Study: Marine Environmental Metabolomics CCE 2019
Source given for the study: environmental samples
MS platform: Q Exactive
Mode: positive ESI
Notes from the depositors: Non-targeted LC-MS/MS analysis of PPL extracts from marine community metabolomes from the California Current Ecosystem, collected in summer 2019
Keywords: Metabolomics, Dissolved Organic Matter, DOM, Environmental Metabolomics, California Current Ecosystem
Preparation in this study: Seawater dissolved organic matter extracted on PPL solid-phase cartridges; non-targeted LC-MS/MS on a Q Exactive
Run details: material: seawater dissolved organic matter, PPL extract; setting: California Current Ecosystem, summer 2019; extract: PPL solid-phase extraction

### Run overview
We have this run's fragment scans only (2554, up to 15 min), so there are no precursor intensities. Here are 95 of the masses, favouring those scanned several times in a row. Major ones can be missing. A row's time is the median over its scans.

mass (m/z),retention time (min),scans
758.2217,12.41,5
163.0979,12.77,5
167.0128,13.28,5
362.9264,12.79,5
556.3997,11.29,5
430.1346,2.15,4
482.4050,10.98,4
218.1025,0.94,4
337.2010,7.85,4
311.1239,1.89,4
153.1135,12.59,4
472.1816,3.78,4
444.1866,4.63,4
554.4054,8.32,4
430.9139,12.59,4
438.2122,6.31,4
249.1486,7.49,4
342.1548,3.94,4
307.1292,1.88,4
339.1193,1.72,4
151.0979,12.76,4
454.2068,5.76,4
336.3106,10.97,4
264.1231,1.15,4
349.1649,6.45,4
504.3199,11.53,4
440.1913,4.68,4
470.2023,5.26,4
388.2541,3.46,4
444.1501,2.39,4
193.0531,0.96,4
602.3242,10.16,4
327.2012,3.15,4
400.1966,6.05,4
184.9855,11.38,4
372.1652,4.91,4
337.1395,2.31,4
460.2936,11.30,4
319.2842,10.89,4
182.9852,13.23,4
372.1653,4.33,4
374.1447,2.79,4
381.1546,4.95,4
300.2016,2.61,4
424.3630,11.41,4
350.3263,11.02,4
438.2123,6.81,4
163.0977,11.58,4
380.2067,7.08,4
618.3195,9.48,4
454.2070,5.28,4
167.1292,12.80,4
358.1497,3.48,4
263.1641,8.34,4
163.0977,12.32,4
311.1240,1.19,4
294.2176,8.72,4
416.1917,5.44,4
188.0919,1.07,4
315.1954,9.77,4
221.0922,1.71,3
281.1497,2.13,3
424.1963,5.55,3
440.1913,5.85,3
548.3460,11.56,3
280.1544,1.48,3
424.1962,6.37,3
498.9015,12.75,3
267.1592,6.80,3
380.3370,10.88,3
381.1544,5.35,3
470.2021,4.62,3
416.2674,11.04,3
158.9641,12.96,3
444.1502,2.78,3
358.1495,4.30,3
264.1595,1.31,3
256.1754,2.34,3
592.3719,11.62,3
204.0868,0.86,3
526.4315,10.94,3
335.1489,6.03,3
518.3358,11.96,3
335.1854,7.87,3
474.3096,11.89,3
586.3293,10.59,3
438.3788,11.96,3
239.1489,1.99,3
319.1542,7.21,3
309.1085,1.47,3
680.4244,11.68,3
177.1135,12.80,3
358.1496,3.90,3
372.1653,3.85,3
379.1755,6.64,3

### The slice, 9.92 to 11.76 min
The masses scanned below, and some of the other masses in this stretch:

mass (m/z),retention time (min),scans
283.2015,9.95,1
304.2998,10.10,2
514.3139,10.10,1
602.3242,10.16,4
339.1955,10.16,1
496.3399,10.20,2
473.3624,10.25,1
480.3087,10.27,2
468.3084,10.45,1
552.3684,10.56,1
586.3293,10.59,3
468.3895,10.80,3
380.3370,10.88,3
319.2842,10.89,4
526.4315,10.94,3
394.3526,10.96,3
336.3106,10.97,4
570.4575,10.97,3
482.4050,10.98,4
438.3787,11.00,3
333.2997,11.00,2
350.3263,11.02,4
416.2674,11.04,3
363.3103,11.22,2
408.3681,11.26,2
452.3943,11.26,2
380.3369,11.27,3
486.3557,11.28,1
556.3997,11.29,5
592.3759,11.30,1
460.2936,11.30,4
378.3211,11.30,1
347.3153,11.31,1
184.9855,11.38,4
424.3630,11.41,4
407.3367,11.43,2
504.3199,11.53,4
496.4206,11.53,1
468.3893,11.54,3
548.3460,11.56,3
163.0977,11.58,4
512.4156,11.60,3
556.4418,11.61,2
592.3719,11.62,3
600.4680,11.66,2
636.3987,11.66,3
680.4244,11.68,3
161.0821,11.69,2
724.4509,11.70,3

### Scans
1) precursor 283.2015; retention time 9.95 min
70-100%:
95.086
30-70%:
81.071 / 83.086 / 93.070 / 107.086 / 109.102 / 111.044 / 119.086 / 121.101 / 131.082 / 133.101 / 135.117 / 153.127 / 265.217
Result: Low-mass fragments fit 135.117 C10H15+, 119.086 C9H11+, 111.044 C6H7O2+, 109.102 C8H13+, 107.086 C8H11+, 95.086 C7H11+, 93.070 C7H9+, 83.086 C6H11+, 81.071 C6H9+. Candidate ion formulas, none certain: C15H27N2O3+ 0.47.

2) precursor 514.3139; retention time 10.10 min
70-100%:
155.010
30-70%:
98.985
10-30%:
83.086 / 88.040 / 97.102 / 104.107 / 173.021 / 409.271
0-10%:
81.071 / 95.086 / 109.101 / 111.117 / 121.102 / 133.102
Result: Likely formula C23H48NO9P ([M+H]+, ion C23H49NO9P+). Estimated probability 0.98. Likely class: Glycerophospholipids.
Peaks:
- 409.271 = C20H42O6P+ (loss of C3H7NO3)
- 173.021 = C3H10O6P+
- 155.010 = C3H8O5P+
- 111.117 = C8H15+
- 109.101 = C8H13+
- 104.107 = C5H14NO+
- 98.985 = H4O4P+
- 97.102 = C7H13+
- 95.086 = C7H11+
- 88.040 = C3H6NO2+
- 83.086 = C6H11+
- 81.071 = C6H9+

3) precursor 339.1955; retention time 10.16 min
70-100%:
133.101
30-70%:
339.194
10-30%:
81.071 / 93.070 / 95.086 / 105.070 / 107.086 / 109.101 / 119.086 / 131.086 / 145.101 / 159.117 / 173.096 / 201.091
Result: The ion is C22H27O3+. Estimated probability 1.00.
Peaks:
- 339.194 = C22H27O3+ (precursor)
- 201.091 = C13H13O2+ (loss of C9H14O)
- 173.096 = C12H13O+ (loss of C10H14O2)
- 159.117 = C12H15+ (loss of C10H12O3)
- 131.086 = C10H11+
- 119.086 = C9H11+
- 109.101 = C8H13+
- 107.086 = C8H11+
- 105.070 = C8H9+
- 95.086 = C7H11+
- 93.070 = C7H9+
- 81.071 = C6H9+

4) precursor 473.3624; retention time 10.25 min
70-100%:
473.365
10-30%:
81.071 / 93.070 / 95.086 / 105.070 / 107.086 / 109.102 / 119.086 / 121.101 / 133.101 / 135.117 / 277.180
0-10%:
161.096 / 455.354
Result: The ion is C30H49O4+. Estimated probability 1.00.
Peaks:
- 473.365 = C30H49O4+ (precursor)
- 455.354 = C30H47O3+ (loss of H2O)
- 277.180 = C17H25O3+ (loss of C13H24O)
- 161.096 = C11H13O+
- 135.117 = C10H15+
- 119.086 = C9H11+
- 109.102 = C8H13+
- 107.086 = C8H11+
- 105.070 = C8H9+
- 95.086 = C7H11+
- 93.070 = C7H9+
- 81.071 = C6H9+

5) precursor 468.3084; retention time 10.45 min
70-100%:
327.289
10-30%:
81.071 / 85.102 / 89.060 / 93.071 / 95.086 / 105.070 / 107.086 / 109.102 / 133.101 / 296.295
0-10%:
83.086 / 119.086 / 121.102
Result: The ion is C22H47NO7P+. Estimated probability 0.99. Likely class: Glycerophospholipids.
Peaks:
- 327.289 = C20H39O3+ (loss of C2H8NO4P)
- 296.295 = C19H38NO+ (loss of C3H9O6P)
- 119.086 = C9H11+
- 109.102 = C8H13+
- 107.086 = C8H11+
- 105.070 = C8H9+
- 95.086 = C7H11+
- 93.071 = C7H9+
- 89.060 = C4H9O2+
- 85.102 = C6H13+
- 83.086 = C6H11+
- 81.071 = C6H9+

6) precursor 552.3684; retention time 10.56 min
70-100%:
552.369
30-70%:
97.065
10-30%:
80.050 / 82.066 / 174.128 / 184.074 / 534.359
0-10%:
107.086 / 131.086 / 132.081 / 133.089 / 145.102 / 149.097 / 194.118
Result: Formula only (level 4): ion C34H50NO5+; adduct uncertain.
Peaks:
- 552.369 = C34H50NO5+ (precursor)
- 534.359 = C34H48NO4+ (loss of H2O)
- 194.118 = C11H16NO2+
- 174.128 = C12H16N+
- 149.097 = C10H13O+
- 132.081 = C9H10N+
- 131.086 = C10H11+
- 107.086 = C8H11+
- 97.065 = C6H9O+
- 82.066 = C5H8N+
- 80.050 = C5H6N+

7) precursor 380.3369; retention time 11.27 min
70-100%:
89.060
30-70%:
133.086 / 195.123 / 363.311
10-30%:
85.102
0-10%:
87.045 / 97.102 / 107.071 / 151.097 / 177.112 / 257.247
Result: [M+NH4]+ of C20H42O5; probably 3,6,9,12-Tetraoxatetracosan-1-ol, CCCCCCCCCCCCOCCOCCOCCOCCO or a near isomer. Estimated probability 0.83.
Peaks:
- 363.311 = C20H43O5+ (loss of NH3)
- 195.123 = C8H19O5+ (loss of C12H27N)
- 151.097 = C6H15O4+
- 107.071 = C4H11O3+
- 85.102 = C6H13+

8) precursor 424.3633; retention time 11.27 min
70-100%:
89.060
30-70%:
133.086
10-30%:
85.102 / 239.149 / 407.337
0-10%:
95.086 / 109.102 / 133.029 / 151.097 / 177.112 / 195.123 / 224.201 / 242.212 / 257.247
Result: [M+NH4]+ of C22H46O6; probably Laureth-5, CCCCCCCCCCCCOCCOCCOCCOCCOCCO or a near isomer. Estimated probability 0.80. Likely class: Organooxygen compounds.
Peaks:
- 407.337 = C22H47O6+ (loss of NH3)
- 239.149 = C10H23O6+ (loss of C12H27N)
- 224.201 = C14H26NO+
- 151.097 = C6H15O4+
- 109.102 = C8H13+
- 85.102 = C6H13+

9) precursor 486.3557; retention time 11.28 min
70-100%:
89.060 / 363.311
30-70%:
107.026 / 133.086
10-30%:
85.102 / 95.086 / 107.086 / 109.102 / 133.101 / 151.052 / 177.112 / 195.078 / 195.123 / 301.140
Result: Tentatively CCCCCCCCCCCCOCCOCCOCCOCCOCCOCCCl or a related isomer (C24H49ClO6, [M+NH4]+). Estimated probability 0.57. Likely class: Organooxygen compounds. A better scan would help confirm this.
Peaks:
- 363.311 = C20H43O5+ (loss of C4H10ClNO)
- 195.123 = C8H19O5+
- 195.078 = C8H16ClO3+
- 151.052 = C6H12ClO2+
- 109.102 = C8H13+
- 107.086 = C8H11+
- 107.026 = C4H8ClO+
- 95.086 = C7H11+
- 85.102 = C6H13+

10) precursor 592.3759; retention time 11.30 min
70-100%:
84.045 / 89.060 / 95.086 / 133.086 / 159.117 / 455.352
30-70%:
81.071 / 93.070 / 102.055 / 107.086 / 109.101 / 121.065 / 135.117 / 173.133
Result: Low-mass fragments fit 173.133 C13H17+, 159.117 C12H15+, 135.117 C10H15+, 121.065 C8H9O+, 109.101 C8H13+, 107.086 C8H11+, 102.055 C4H8NO2+, 95.086 C7H11+, 93.070 C7H9+, 89.060 C4H9O2+, 84.045 C4H6NO+, 81.071 C6H9+.

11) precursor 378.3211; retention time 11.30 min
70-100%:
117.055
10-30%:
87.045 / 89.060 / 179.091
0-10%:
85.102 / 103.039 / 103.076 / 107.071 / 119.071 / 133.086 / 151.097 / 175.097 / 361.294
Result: Tentatively methyl 2-[2-(2-tridecoxyethoxy)ethoxy]acetate, CCCCCCCCCCCCCOCCOCCOCC(=O)OC or a related isomer (C20H40O5, [M+NH4]+). Estimated probability 0.54.
Peaks:
- 179.091 = C7H15O5+ (loss of C13H29N)
- 151.097 = C6H15O4+
- 117.055 = C5H9O3+
- 107.071 = C4H11O3+
- 103.076 = C5H11O2+
- 87.045 = C4H7O2+
- 85.102 = C6H13+

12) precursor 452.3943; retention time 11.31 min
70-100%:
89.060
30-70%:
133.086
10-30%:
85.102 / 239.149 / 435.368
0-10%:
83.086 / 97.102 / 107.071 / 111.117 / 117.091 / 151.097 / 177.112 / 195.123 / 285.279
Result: [M+NH4]+ of C24H50O6; probably CCCCCCCCCCCCCCOCCOCCOCCOCCOCCO or a near isomer. Estimated probability 0.73. Likely class: Organooxygen compounds.
Peaks:
- 435.368 = C24H51O6+ (loss of NH3)
- 239.149 = C10H23O6+
- 151.097 = C6H15O4+
- 97.102 = C7H13+
- 85.102 = C6H13+

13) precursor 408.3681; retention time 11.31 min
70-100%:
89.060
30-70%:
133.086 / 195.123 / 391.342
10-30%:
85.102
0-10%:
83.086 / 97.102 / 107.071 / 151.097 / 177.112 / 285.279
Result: Tentatively 2-[2-[2-(2-tetradecoxyethoxy)ethoxy]ethoxy]ethanol, CCCCCCCCCCCCCCOCCOCCOCCOCCO or a related isomer (C22H46O5, [M+NH4]+). Estimated probability 0.69. Likely class: Organooxygen compounds.
Peaks:
- 391.342 = C22H47O5+ (loss of NH3)
- 195.123 = C8H19O5+
- 151.097 = C6H15O4+
- 107.071 = C4H11O3+
- 85.102 = C6H13+

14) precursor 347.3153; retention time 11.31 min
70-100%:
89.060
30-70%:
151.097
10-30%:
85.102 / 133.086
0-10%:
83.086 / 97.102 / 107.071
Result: [M+H]+ of C20H42O4; probably 2-[2-(2-tetradecoxyethoxy)ethoxy]ethanol, CCCCCCCCCCCCCCOCCOCCOCCO or a near isomer. Estimated probability 0.72. Likely class: Organooxygen compounds.
Peaks:
- 151.097 = C6H15O4+ (loss of C14H28)
- 107.071 = C4H11O3+
- 85.102 = C6H13+

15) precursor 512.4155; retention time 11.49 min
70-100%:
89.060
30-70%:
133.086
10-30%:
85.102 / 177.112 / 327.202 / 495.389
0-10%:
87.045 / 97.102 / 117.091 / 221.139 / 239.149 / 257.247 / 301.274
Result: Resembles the [M+NH4]+ spectrum of Polidocanol (CCCCCCCCCCCCOCCOCCOCCOCCOCCOCCOCCOCCOCCO, m/z 600.4681); the precursor differs by -C4H8O2. (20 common, 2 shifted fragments) Formula C26H54O8, [M+NH4]+. Treat the relationship as a lead only.
Peaks:
- 327.202 = C14H31O8+ (loss of C12H27N)
- 257.247 = C16H33O2+
- 239.149 = C10H23O6+
- 221.139 = C10H21O5+
- 177.112 = C8H17O4+
- 117.091 = C6H13O2+
- 97.102 = C7H13+
- 89.060 = C4H9O2+
- 87.045 = C4H7O2+
- 85.102 = C6H13+

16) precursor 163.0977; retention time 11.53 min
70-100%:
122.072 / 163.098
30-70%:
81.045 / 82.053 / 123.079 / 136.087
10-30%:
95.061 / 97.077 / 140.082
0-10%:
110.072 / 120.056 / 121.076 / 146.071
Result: The ion is C8H11N4+. Estimated probability 1.00.
Peaks:
- 163.098 = C8H11N4+ (precursor)
- 136.087 = C7H10N3+ (loss of HCN)
- 123.079 = C6H9N3+•
- 122.072 = C6H8N3+ (loss of C2H3N)
- 121.076 = C7H9N2+ (loss of CH2N2)
- 97.077 = C5H9N2+ (loss of C3H2N2)
- 95.061 = C5H7N2+ (loss of C3H4N2)
- 81.045 = C4H5N2+ (loss of C4H6N2)

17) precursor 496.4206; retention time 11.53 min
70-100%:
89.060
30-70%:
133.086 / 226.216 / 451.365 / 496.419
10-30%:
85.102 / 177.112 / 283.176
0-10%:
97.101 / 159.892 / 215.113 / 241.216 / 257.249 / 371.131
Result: The ion is C26H58NO7+. Estimated probability 0.99.
Peaks:
- 496.419 = C26H58NO7+ (precursor)
- 451.365 = C24H51O7+ (loss of C2H7N)
- 283.176 = C12H27O7+
- 257.249 = C16H33O2+
- 241.216 = C15H29O2+
- 226.216 = C14H28NO+
- 97.101 = C7H13+
- 85.102 = C6H13+

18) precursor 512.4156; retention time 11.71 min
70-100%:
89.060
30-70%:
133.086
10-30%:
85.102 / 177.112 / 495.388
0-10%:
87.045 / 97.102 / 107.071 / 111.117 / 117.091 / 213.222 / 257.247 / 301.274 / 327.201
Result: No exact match. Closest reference: Polidocanol, CCCCCCCCCCCCOCCOCCOCCOCCOCCOCCOCCOCCOCCO ([M+NH4]+ 600.4681), shifted by -88.0524 (-C4H8O2). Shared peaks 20, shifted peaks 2. So [M+NH4]+ of C26H54O8. The link is tentative.
Peaks:
- 257.247 = C16H33O2+
- 213.222 = C14H29O+
- 177.112 = C8H17O4+
- 117.091 = C6H13O2+
- 111.117 = C8H15+
- 107.071 = C4H11O3+
- 97.102 = C7H13+
- 89.060 = C4H9O2+
- 87.045 = C4H7O2+
- 85.102 = C6H13+

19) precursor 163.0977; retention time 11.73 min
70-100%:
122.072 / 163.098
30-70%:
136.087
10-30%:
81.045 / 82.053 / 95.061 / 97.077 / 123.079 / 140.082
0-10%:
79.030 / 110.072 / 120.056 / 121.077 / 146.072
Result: The ion is C8H11N4+. Estimated probability 1.00.
Peaks:
- 163.098 = C8H11N4+ (precursor)
- 136.087 = C7H10N3+ (loss of HCN)
- 123.079 = C6H9N3+•
- 122.072 = C6H8N3+ (loss of C2H3N)
- 121.077 = C7H9N2+ (loss of CH2N2)
- 97.077 = C5H9N2+ (loss of C3H2N2)
- 95.061 = C5H7N2+ (loss of C3H4N2)
- 81.045 = C4H5N2+ (loss of C4H6N2)

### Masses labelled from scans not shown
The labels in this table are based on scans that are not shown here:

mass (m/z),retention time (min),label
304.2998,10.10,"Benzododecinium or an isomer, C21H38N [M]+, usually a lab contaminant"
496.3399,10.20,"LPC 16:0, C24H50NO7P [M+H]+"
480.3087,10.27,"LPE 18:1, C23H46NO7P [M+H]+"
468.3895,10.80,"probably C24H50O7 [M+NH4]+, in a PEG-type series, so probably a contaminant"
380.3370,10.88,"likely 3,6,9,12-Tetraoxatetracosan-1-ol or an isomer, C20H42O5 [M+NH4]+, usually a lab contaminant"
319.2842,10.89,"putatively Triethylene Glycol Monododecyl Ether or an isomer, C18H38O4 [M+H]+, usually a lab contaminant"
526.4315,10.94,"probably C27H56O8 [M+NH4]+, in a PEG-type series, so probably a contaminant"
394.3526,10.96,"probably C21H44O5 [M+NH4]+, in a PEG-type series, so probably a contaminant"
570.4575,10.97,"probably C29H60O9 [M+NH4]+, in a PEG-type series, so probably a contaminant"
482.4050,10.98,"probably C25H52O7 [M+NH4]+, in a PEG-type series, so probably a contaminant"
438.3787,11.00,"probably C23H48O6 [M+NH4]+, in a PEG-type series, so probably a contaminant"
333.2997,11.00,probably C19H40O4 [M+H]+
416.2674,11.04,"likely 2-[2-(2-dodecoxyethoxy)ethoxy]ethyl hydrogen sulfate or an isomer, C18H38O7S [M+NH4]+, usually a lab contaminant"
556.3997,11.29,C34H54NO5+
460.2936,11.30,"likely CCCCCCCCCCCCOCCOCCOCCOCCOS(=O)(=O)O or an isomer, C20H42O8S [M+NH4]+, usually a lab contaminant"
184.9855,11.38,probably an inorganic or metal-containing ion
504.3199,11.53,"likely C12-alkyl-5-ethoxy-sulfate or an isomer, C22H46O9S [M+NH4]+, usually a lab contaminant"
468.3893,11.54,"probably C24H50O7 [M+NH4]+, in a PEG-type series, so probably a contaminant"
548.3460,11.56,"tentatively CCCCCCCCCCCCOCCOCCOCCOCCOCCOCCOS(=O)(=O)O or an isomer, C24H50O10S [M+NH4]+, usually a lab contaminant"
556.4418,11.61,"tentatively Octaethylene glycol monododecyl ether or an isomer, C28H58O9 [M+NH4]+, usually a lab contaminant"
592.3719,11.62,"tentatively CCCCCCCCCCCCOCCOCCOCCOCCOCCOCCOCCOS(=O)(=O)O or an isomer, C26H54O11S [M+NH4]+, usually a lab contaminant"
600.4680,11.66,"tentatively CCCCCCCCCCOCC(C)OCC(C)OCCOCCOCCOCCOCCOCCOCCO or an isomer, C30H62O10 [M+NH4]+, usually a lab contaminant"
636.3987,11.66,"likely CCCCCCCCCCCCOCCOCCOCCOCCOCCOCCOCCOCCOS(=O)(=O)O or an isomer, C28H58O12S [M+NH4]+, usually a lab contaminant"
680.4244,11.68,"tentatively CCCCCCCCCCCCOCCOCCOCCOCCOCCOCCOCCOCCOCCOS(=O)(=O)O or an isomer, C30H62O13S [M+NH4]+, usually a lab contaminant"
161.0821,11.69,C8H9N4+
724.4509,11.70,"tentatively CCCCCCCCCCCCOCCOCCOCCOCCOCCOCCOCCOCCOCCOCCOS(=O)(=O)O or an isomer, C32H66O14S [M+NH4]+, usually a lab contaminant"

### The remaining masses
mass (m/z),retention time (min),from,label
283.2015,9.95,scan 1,unknown
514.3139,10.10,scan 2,probably C23H48NO9P [M+H]+
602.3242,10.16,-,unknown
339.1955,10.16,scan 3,C22H27O3+
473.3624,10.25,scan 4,C30H49O4+
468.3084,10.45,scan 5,C22H47NO7P+
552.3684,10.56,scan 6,C34H50NO5+
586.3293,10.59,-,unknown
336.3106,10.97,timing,"probably [M+NH4]+ of the molecule that gives 319.2842 (putatively Triethylene Glycol Monododecyl Ether or an isomer), usually a lab contaminant"
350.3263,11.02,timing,probably [M+NH4]+ of the molecule that gives 333.2997 (C19H40O4)
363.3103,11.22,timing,"probably [M+H]+ of the molecule that gives 380.3369 (likely 3,6,9,12-Tetraoxatetracosan-1-ol or an isomer), usually a lab contaminant"
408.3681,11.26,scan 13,"tentatively 2-[2-[2-(2-tetradecoxyethoxy)ethoxy]ethoxy]ethanol or an isomer, C22H46O5 [M+NH4]+, usually a lab contaminant"
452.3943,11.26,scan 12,"likely CCCCCCCCCCCCCCOCCOCCOCCOCCOCCO or an isomer, C24H50O6 [M+NH4]+, usually a lab contaminant"
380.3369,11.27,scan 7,"likely 3,6,9,12-Tetraoxatetracosan-1-ol or an isomer, C20H42O5 [M+NH4]+, usually a lab contaminant"
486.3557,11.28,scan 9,"tentatively CCCCCCCCCCCCOCCOCCOCCOCCOCCOCCCl or an isomer, C24H49ClO6 [M+NH4]+, usually a lab contaminant"
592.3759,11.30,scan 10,unknown
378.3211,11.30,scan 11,"tentatively methyl 2-[2-(2-tridecoxyethoxy)ethoxy]acetate or an isomer, C20H40O5 [M+NH4]+, usually a lab contaminant"
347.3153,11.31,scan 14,"likely 2-[2-(2-tetradecoxyethoxy)ethoxy]ethanol or an isomer, C20H42O4 [M+H]+, usually a lab contaminant"
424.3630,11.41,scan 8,"likely Laureth-5 or an isomer, C22H46O6 [M+NH4]+, usually a lab contaminant"
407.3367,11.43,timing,"probably [M+H]+ of the molecule that gives 424.3630 (likely Laureth-5 or an isomer), usually a lab contaminant"
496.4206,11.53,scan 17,"C26H58NO7+, in a PEG-type series, so probably a contaminant"
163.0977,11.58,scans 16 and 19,C8H11N4+
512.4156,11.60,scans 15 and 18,"probably C26H54O8 [M+NH4]+, in a PEG-type series, so probably a contaminant"

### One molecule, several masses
- At 10.89 min, 2 masses probably come from one molecule, putatively Triethylene Glycol Monododecyl Ether or an isomer (C18H38O4), usually a lab contaminant: 319.2842 [M+H]+ and 336.3106 [M+NH4]+.
- At 11.00 min, 2 masses probably come from one molecule, C19H40O4: 333.2997 [M+H]+ and 350.3263 [M+NH4]+.
- At 11.27 min, 2 masses probably come from one molecule, likely 3,6,9,12-Tetraoxatetracosan-1-ol or an isomer (C20H42O5), usually a lab contaminant: 380.3369 [M+NH4]+ and 363.3103 [M+H]+.
- At 11.41 min, 2 masses probably come from one molecule, likely Laureth-5 or an isomer (C22H46O6), usually a lab contaminant: 424.3630 [M+NH4]+ and 407.3367 [M+H]+.